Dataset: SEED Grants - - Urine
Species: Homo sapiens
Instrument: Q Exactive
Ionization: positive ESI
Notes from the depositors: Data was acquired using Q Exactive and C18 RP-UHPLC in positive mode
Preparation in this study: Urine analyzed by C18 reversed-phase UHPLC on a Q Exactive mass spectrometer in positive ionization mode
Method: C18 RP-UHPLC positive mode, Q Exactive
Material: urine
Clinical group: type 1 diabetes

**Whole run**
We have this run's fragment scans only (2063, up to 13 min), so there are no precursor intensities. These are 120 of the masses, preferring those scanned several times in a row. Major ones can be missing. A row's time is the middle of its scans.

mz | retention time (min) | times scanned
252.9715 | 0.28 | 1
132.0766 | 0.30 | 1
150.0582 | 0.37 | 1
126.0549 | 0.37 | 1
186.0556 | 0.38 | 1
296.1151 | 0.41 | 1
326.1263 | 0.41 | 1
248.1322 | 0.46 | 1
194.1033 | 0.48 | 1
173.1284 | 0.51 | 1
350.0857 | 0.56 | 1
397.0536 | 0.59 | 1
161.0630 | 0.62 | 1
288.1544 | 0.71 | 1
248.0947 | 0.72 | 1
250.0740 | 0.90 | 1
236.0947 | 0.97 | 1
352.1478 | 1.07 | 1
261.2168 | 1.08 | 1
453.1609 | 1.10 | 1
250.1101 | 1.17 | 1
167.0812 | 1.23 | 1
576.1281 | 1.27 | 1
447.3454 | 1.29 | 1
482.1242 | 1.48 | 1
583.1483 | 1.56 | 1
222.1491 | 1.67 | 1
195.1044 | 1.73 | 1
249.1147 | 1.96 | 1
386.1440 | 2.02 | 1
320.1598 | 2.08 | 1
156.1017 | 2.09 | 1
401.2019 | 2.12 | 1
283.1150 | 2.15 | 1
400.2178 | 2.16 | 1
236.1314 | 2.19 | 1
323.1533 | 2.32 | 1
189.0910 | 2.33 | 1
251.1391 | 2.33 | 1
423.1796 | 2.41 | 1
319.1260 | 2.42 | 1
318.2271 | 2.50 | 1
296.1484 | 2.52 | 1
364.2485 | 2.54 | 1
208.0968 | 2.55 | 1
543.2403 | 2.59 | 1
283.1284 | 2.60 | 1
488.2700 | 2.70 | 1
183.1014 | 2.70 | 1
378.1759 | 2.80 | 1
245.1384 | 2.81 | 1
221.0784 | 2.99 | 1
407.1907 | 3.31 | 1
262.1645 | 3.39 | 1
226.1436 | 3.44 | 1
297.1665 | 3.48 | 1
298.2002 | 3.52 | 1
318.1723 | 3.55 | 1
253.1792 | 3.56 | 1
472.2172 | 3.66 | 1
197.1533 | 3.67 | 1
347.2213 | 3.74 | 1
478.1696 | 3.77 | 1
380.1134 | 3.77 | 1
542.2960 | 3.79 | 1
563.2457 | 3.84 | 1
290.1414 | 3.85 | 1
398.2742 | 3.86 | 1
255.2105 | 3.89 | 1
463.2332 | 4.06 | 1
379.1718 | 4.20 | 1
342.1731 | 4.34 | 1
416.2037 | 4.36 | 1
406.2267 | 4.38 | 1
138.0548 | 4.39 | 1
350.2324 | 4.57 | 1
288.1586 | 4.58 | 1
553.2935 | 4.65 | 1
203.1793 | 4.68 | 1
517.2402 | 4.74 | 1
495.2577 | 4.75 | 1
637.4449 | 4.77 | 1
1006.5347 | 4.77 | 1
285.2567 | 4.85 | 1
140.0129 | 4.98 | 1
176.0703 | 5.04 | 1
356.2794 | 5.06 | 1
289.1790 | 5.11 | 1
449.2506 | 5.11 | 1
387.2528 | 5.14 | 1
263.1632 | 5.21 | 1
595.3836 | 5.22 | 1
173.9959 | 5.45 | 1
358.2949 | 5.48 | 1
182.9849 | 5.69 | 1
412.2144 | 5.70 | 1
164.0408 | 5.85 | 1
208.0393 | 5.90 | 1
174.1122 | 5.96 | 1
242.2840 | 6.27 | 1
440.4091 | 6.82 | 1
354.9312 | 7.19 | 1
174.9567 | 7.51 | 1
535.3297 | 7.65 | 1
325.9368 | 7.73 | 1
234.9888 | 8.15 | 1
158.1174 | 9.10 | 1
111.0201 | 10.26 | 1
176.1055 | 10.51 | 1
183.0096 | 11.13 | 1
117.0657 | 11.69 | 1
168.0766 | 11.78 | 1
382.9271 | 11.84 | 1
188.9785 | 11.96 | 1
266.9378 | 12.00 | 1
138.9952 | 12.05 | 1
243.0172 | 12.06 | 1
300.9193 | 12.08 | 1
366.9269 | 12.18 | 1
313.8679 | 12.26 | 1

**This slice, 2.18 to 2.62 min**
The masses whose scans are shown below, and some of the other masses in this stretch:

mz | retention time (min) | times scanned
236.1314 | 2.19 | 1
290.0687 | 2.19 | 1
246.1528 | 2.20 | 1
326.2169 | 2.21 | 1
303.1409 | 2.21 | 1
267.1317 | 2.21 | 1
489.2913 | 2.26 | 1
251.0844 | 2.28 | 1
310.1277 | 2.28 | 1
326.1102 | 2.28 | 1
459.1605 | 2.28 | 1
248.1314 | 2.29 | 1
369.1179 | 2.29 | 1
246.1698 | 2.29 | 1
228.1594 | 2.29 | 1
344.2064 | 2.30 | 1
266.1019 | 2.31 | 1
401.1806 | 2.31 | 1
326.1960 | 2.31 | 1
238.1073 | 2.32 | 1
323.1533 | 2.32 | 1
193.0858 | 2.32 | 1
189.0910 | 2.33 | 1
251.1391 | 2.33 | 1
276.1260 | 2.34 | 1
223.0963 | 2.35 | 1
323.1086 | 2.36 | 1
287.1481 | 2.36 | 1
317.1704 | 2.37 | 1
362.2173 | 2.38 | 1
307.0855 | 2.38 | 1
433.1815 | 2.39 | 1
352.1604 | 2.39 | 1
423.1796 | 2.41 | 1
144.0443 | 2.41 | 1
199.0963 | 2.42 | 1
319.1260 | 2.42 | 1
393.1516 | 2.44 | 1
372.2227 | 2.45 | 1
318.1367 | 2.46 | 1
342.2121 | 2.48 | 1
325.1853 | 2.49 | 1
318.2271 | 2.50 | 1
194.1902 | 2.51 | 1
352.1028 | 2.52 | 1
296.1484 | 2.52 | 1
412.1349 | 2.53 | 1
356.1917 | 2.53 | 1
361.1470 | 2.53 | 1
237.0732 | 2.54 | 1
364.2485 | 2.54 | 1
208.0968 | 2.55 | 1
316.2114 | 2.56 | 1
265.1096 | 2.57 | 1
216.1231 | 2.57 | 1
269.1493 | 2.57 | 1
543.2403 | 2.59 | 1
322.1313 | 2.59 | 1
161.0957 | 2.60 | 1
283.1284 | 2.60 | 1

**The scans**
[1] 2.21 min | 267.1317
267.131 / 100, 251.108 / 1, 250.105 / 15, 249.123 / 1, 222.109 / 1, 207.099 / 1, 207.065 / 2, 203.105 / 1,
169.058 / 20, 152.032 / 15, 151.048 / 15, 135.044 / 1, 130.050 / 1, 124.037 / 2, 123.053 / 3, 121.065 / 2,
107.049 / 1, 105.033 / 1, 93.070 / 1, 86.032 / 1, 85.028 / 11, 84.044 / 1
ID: Fragment formulas: 169.058 C5H10N2NaO3+, 152.032 C5H7NNaO3+. Likely hexanoylglutamine, CCCCCC(=O)NC(CCC(N)=O)C(=O)O or a close isomer (C11H20N2O4, [M+Na]+). (p = 0.88). Likely class: Carboxylic acids and derivatives.
Possible structures for C11H20N2O4 [M+Na]+ (probability): 36% hexanoylglutamine, CCCCCC(=O)NC(CCC(N)=O)C(=O)O; 7% isocaproylglutamine, CC(C)CCC(=O)NC(CCC(N)=O)C(=O)O; 57% other

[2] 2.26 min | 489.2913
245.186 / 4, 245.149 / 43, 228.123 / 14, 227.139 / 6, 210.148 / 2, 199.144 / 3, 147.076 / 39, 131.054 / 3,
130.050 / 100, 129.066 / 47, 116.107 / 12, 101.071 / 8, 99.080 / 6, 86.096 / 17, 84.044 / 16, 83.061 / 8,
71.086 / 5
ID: Appears at about the same time as scan 1, and together they fit one molecule, C11H20N2O4, as [M+Na]+ there and [2M+H]+ here. So this ion is probably C22H41N4O8+.

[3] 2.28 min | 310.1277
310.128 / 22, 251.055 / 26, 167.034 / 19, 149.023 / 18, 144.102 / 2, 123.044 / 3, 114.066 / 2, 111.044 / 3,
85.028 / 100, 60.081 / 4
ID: Fragments: 251.055 C12H11O6+, 167.034 C8H7O4+, 149.023 C8H5O3+, 85.028 C4H5O2+. Ion formula C15H20NO6+; adduct and structure open. (p = 0.94)

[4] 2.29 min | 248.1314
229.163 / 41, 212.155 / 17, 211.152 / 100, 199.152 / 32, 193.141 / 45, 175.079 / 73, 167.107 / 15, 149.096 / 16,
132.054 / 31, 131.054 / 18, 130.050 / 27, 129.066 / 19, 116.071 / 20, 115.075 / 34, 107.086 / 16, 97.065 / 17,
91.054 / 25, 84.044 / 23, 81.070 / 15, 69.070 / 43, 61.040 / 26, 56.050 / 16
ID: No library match. No confident formula. Small ions: 130.050 C5H8NO3+, 116.071 C5H10NO2+, 115.075 C6H11O2+, 84.044 C4H6NO+, 69.070 C5H9+.

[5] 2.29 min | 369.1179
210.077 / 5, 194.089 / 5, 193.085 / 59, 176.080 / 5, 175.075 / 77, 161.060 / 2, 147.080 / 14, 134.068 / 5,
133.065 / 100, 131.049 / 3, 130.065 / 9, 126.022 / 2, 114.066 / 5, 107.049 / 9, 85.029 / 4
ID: Peaks explained: 193.085 C11H13O3+, 175.075 C11H11O2+, 133.065 C9H9O+. Ion formula C17H21O9+; adduct and structure open. (p = 1.00).
Possible structures (probability): 19% 5-(3'-hydroxyphenyl)-gamma-valerolactone-3'-O-glucuronide, O=C1CCC(Cc2cccc(OC3OC(C(=O)O)C(O)C(O)C3O)c2)O1 as [M+H]+; 8% 5-(4'-hydroxyphenyl)-gamma-valerolactone 4'-glucuronide, O=C1CCC(Cc2ccc(OC3OC(C(=O)O)C(O)C(O)C3O)cc2)O1 as [M+H]+; 4% O=C(CCC(O)Cc1cccc(O)c1)OC1OC(C(=O)O)C(O)C(O)C1O as [M+H-H2O]+; 69% other

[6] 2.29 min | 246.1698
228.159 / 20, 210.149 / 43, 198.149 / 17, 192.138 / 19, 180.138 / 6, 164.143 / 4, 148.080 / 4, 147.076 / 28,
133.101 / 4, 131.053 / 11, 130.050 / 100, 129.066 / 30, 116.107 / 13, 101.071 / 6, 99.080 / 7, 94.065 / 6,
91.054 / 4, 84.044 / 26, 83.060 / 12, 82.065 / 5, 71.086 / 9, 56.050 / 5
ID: Fragments: 228.159 C12H22NO3+, 210.149 C12H20NO2+, 130.050 C5H8NO3+, 84.044 C4H6NO+. Ion formula C12H24NO4+; adduct and structure open. (p = 0.99)

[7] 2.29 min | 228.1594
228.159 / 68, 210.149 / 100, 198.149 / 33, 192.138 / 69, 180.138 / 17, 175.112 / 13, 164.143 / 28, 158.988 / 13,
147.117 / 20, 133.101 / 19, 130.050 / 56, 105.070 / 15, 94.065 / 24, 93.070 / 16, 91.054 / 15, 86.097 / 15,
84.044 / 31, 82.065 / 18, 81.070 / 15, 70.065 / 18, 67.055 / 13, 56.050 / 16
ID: Assigned ions: 210.149 C12H20NO2+, 198.149 C11H20NO2+, 192.138 C12H18NO+, 164.143 C11H18N+, 130.050 C5H8NO3+, 84.044 C4H6NO+. Ion formula C12H22NO3+; adduct and structure open. (p = 1.00)

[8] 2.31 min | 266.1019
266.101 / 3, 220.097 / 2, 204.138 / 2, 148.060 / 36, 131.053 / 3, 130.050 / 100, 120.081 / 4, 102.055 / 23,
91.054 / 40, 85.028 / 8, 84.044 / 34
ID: Peaks explained: 148.060 C5H10NO4+, 130.050 C5H8NO3+, 91.054 C7H7+, 84.044 C4H6NO+. [M+H]+, C13H15NO5, O=C(O)CCC(NC(=O)Cc1ccccc1)C(=O)O, N-Phenylacetylglutamic acid [level 2]

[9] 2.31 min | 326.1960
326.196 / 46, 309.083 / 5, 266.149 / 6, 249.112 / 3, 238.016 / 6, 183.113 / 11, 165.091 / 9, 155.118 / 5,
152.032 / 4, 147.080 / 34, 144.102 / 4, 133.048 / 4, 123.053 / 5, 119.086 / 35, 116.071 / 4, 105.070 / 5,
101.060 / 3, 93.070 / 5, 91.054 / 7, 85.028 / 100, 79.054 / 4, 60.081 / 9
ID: Fragments: 147.080 C10H11O+, 119.086 C9H11+, 85.028 C4H5O2+, 60.081 C3H10N+. Level 3: CAR 10:3;O | C17H27NO5 | [M+H]+.

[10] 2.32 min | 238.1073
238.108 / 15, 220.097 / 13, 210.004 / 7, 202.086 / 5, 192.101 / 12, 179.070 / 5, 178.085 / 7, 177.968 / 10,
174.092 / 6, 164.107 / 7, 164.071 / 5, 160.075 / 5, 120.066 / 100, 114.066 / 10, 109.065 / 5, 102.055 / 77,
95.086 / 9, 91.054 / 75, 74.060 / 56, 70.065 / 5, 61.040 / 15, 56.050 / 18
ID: Characteristic ions: 91.054 benzyl/tropylium. Level 3: C12H15NO4 | [M+H]+ | CC(O)C(NC(=O)Cc1ccccc1)C(=O)O or isomer

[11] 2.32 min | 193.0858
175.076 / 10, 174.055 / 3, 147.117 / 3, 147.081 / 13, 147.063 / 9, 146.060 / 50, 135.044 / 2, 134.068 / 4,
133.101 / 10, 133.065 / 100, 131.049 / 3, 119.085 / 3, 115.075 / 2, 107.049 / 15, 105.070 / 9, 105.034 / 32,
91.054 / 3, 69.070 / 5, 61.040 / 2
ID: Likely formula C11H12O3 ([M+H]+, ion C11H13O3+). (p = 0.85)

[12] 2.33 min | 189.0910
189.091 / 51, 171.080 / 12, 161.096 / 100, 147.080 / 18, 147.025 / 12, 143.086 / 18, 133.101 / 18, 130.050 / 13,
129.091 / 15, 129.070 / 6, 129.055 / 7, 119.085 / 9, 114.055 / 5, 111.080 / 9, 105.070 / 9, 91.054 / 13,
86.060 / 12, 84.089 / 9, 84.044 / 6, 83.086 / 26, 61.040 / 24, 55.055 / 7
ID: Fragments: 161.096 C11H13O+, 147.080 C10H11O+, 143.086 C11H11+, 133.101 C10H13+. Ion formula C12H13O2+; adduct and structure open. (p = 1.00)

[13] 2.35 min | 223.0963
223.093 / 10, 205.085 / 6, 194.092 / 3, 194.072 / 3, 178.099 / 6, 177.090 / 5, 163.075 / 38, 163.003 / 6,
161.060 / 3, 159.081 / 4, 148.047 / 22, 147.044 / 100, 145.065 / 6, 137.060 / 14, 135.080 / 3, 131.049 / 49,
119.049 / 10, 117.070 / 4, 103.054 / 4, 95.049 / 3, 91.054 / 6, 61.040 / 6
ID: Ion formula C12H15O4+; adduct and structure open. (p = 1.00)

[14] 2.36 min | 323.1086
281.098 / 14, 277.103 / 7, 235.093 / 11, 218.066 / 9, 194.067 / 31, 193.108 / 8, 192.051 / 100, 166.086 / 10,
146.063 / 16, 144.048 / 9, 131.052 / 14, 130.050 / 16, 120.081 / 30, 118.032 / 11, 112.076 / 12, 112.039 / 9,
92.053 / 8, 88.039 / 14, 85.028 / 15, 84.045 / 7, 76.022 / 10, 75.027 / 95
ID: Fragments: 192.051 C7H14NOS2+, 75.027 C3H7S+. Likely formula C12H22N2O4S2 ([M+H]+, ion C12H23N2O4S2+). (p = 0.99). Likely class: Carboxylic acids and derivatives.
Possible structures for C12H22N2O4S2 [M+H]+ (probability): 13% CSCCNC(=O)CC(C)SCC(NC(C)=O)C(=O)O (in silico); 87% other

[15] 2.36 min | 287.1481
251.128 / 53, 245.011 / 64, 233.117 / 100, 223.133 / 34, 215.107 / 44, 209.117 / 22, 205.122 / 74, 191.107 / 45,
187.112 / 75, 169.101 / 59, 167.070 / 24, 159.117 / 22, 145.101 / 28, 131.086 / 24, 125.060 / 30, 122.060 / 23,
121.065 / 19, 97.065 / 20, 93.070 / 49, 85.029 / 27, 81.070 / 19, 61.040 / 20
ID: Level 4: C14H22O6 | [M+H]+.

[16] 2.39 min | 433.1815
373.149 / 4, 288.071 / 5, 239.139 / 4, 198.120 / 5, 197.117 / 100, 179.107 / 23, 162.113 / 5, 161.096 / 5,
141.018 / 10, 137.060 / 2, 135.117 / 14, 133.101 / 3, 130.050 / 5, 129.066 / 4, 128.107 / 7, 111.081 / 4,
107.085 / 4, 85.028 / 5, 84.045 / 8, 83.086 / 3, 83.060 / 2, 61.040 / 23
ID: Ion formula probably C18H29N2O10+. This ion alone may not settle the call. (p = 0.81)

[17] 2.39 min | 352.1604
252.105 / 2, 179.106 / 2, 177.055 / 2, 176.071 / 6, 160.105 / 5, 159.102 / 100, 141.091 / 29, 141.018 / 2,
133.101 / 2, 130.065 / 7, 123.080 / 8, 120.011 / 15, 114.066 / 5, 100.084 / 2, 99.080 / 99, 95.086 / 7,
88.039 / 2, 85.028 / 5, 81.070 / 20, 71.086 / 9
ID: Fragments: 159.102 C8H15O3+, 141.091 C8H13O2+, 99.080 C6H11O+, 81.070 C6H9+. Likely formula C14H22O9 ([M+NH4]+, ion C14H26NO9+). (p = 0.98)

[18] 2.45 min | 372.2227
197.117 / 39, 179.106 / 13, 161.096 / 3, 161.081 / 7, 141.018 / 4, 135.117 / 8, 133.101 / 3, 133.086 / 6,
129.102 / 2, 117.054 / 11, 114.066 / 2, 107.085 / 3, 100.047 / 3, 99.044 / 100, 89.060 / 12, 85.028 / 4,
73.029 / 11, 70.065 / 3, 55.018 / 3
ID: Assigned ions: 197.117 C11H17O3+, 179.106 C11H15O2+, 117.054 C5H9O3+, 99.044 C5H7O2+, 89.060 C4H9O2+, 73.029 C3H5O2+. Likely formula C15H30O9 ([M+NH4]+, ion C15H34NO9+). (p = 0.94)

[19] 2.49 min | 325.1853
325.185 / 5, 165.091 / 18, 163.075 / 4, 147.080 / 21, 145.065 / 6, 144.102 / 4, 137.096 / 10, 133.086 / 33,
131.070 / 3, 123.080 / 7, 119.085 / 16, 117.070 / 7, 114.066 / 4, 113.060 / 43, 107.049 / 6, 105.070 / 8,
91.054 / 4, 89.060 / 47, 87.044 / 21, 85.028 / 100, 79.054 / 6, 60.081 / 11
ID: Assigned product ions: 113.060 C6H9O2+, 89.060 C4H9O2+, 85.028 C4H5O2+. Likely formula C14H28O8 ([M+H]+, ion C14H29O8+). (p = 0.98).
Possible structures for C14H28O8 [M+H]+ (probability): 27% formylmethyl hexaethylene glycol, O=CCOCCOCCOCCOCCOCCOCCO; 73% other

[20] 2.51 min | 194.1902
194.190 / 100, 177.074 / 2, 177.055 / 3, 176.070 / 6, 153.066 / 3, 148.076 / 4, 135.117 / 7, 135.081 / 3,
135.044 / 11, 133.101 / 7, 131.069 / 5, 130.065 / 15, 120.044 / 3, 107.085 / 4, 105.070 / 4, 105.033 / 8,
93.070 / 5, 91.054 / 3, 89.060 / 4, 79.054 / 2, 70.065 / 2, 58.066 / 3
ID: Fragments: 135.117 C10H15+, 93.070 C7H9+. Ion formula probably C13H24N+.

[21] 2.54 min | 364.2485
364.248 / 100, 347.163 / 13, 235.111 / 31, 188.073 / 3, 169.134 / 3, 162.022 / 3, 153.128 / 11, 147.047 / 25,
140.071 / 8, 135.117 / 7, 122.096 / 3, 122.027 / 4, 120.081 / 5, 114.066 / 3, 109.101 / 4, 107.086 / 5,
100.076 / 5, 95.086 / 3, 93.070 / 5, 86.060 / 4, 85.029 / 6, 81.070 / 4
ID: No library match. No confident formula. Small ions: 153.128 C10H17O+, 140.071 C7H10NO2+, 135.117 C10H15+, 107.086 C8H11+, 85.029 C4H5O2+.

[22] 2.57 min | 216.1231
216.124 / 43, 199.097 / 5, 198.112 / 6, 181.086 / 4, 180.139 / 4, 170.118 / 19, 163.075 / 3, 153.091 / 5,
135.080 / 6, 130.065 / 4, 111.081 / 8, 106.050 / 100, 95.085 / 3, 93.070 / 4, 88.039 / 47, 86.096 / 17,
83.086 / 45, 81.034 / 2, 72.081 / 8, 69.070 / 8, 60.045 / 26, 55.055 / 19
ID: Fragments: 111.081 C7H11O+, 106.050 C3H8NO3+, 88.039 C3H6NO2+, 83.086 C6H11+, 60.045 C2H6NO+, 55.055 C4H7+. Level 3: related to the [M+H]+ ion of Ser-C7:0, CCCCCCC(=O)NC(CO)C(=O)O, with -H2 (-2.0157 Da). Ion C10H18NO4+, neutral C10H17NO4. The scaffold is a hypothesis.

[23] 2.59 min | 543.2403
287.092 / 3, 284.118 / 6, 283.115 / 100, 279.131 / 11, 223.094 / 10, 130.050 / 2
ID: Fragments: 283.115 C12H20NaO6+, 223.094 C10H16NaO4+. Ion formula C24H40NaO12+; adduct and structure open. (p = 0.99)

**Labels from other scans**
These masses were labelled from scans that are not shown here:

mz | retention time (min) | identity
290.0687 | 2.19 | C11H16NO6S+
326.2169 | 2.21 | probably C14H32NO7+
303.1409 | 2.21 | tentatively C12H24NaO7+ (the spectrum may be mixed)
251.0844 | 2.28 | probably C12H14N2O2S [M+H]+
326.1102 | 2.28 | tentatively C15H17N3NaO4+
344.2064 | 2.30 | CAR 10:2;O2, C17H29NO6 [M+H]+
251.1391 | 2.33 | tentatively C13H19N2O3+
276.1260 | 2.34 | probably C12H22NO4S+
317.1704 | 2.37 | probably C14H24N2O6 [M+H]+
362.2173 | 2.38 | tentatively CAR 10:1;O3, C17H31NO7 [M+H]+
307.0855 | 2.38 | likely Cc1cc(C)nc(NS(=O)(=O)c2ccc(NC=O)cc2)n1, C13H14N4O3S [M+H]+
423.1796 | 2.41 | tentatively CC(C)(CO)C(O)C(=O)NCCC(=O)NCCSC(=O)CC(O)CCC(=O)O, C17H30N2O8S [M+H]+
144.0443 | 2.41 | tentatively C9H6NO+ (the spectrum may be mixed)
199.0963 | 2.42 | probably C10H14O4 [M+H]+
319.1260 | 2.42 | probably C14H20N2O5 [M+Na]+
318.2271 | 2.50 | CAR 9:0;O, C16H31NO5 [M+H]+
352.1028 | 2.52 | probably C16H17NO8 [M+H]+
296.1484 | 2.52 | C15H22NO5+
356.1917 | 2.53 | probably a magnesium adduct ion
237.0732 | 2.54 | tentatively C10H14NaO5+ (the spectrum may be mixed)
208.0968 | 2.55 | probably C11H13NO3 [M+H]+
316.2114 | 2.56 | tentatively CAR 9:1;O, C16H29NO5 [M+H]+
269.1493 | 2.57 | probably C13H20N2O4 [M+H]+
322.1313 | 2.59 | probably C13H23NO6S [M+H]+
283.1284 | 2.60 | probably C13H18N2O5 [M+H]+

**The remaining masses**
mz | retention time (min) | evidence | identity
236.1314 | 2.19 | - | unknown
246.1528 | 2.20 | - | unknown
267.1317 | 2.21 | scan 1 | likely hexanoylglutamine or an isomer, C11H20N2O4 [M+Na]+
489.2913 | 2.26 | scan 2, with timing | probably [2M+H]+ of the molecule that gives 267.1317 (likely hexanoylglutamine or an isomer)
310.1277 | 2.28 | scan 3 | C15H20NO6+
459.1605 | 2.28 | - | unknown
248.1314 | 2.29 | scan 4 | unknown
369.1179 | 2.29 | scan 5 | C17H21O9+
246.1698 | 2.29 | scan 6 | C12H24NO4+
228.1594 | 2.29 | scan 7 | C12H22NO3+
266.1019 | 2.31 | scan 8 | putatively N-Phenylacetylglutamic acid, C13H15NO5 [M+H]+
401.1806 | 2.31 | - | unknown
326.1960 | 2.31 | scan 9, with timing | CAR 10:3;O, C17H27NO5 [M+H]+, though it may just be [M+H-H2O]+ of the molecule that gives 344.2064 (CAR 10:2;O2)
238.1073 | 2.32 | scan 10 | tentatively CC(O)C(NC(=O)Cc1ccccc1)C(=O)O or an isomer, C12H15NO4 [M+H]+
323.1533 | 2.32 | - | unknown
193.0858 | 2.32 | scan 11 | probably C11H12O3 [M+H]+
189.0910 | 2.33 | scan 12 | C12H13O2+
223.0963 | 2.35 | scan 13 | C12H15O4+
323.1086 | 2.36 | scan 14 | probably C12H22N2O4S2 [M+H]+
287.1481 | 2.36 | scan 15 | probably C14H22O6 [M+H]+
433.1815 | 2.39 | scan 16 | tentatively C18H29N2O10+
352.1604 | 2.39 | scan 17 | probably C14H22O9 [M+NH4]+
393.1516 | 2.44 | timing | probably [M+K]+ of the molecule that gives 372.2227 (C15H30O9)
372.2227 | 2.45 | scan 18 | probably C15H30O9 [M+NH4]+
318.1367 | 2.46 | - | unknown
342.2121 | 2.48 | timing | probably [M+NH4]+ of the molecule that gives 325.1853 (C14H28O8)
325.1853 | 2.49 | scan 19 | probably C14H28O8 [M+H]+
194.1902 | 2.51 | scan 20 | tentatively C13H24N+
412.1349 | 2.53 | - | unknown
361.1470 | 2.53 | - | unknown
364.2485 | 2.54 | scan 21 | unknown
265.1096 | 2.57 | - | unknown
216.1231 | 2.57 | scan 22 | probably C10H17NO4 [M+H]+
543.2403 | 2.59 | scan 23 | C24H40NaO12+
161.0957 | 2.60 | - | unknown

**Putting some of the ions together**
- At 2.21 min, 2 masses probably come from one molecule, likely hexanoylglutamine or an isomer (C11H20N2O4): 267.1317 [M+Na]+ and 489.2913 [2M+H]+.
- At 2.45 min, 2 masses probably come from one molecule, C15H30O9: 372.2227 [M+NH4]+ and 393.1516 [M+K]+.
- At 2.49 min, 2 masses probably come from one molecule, C14H28O8: 325.1853 [M+H]+ and 342.2121 [M+NH4]+.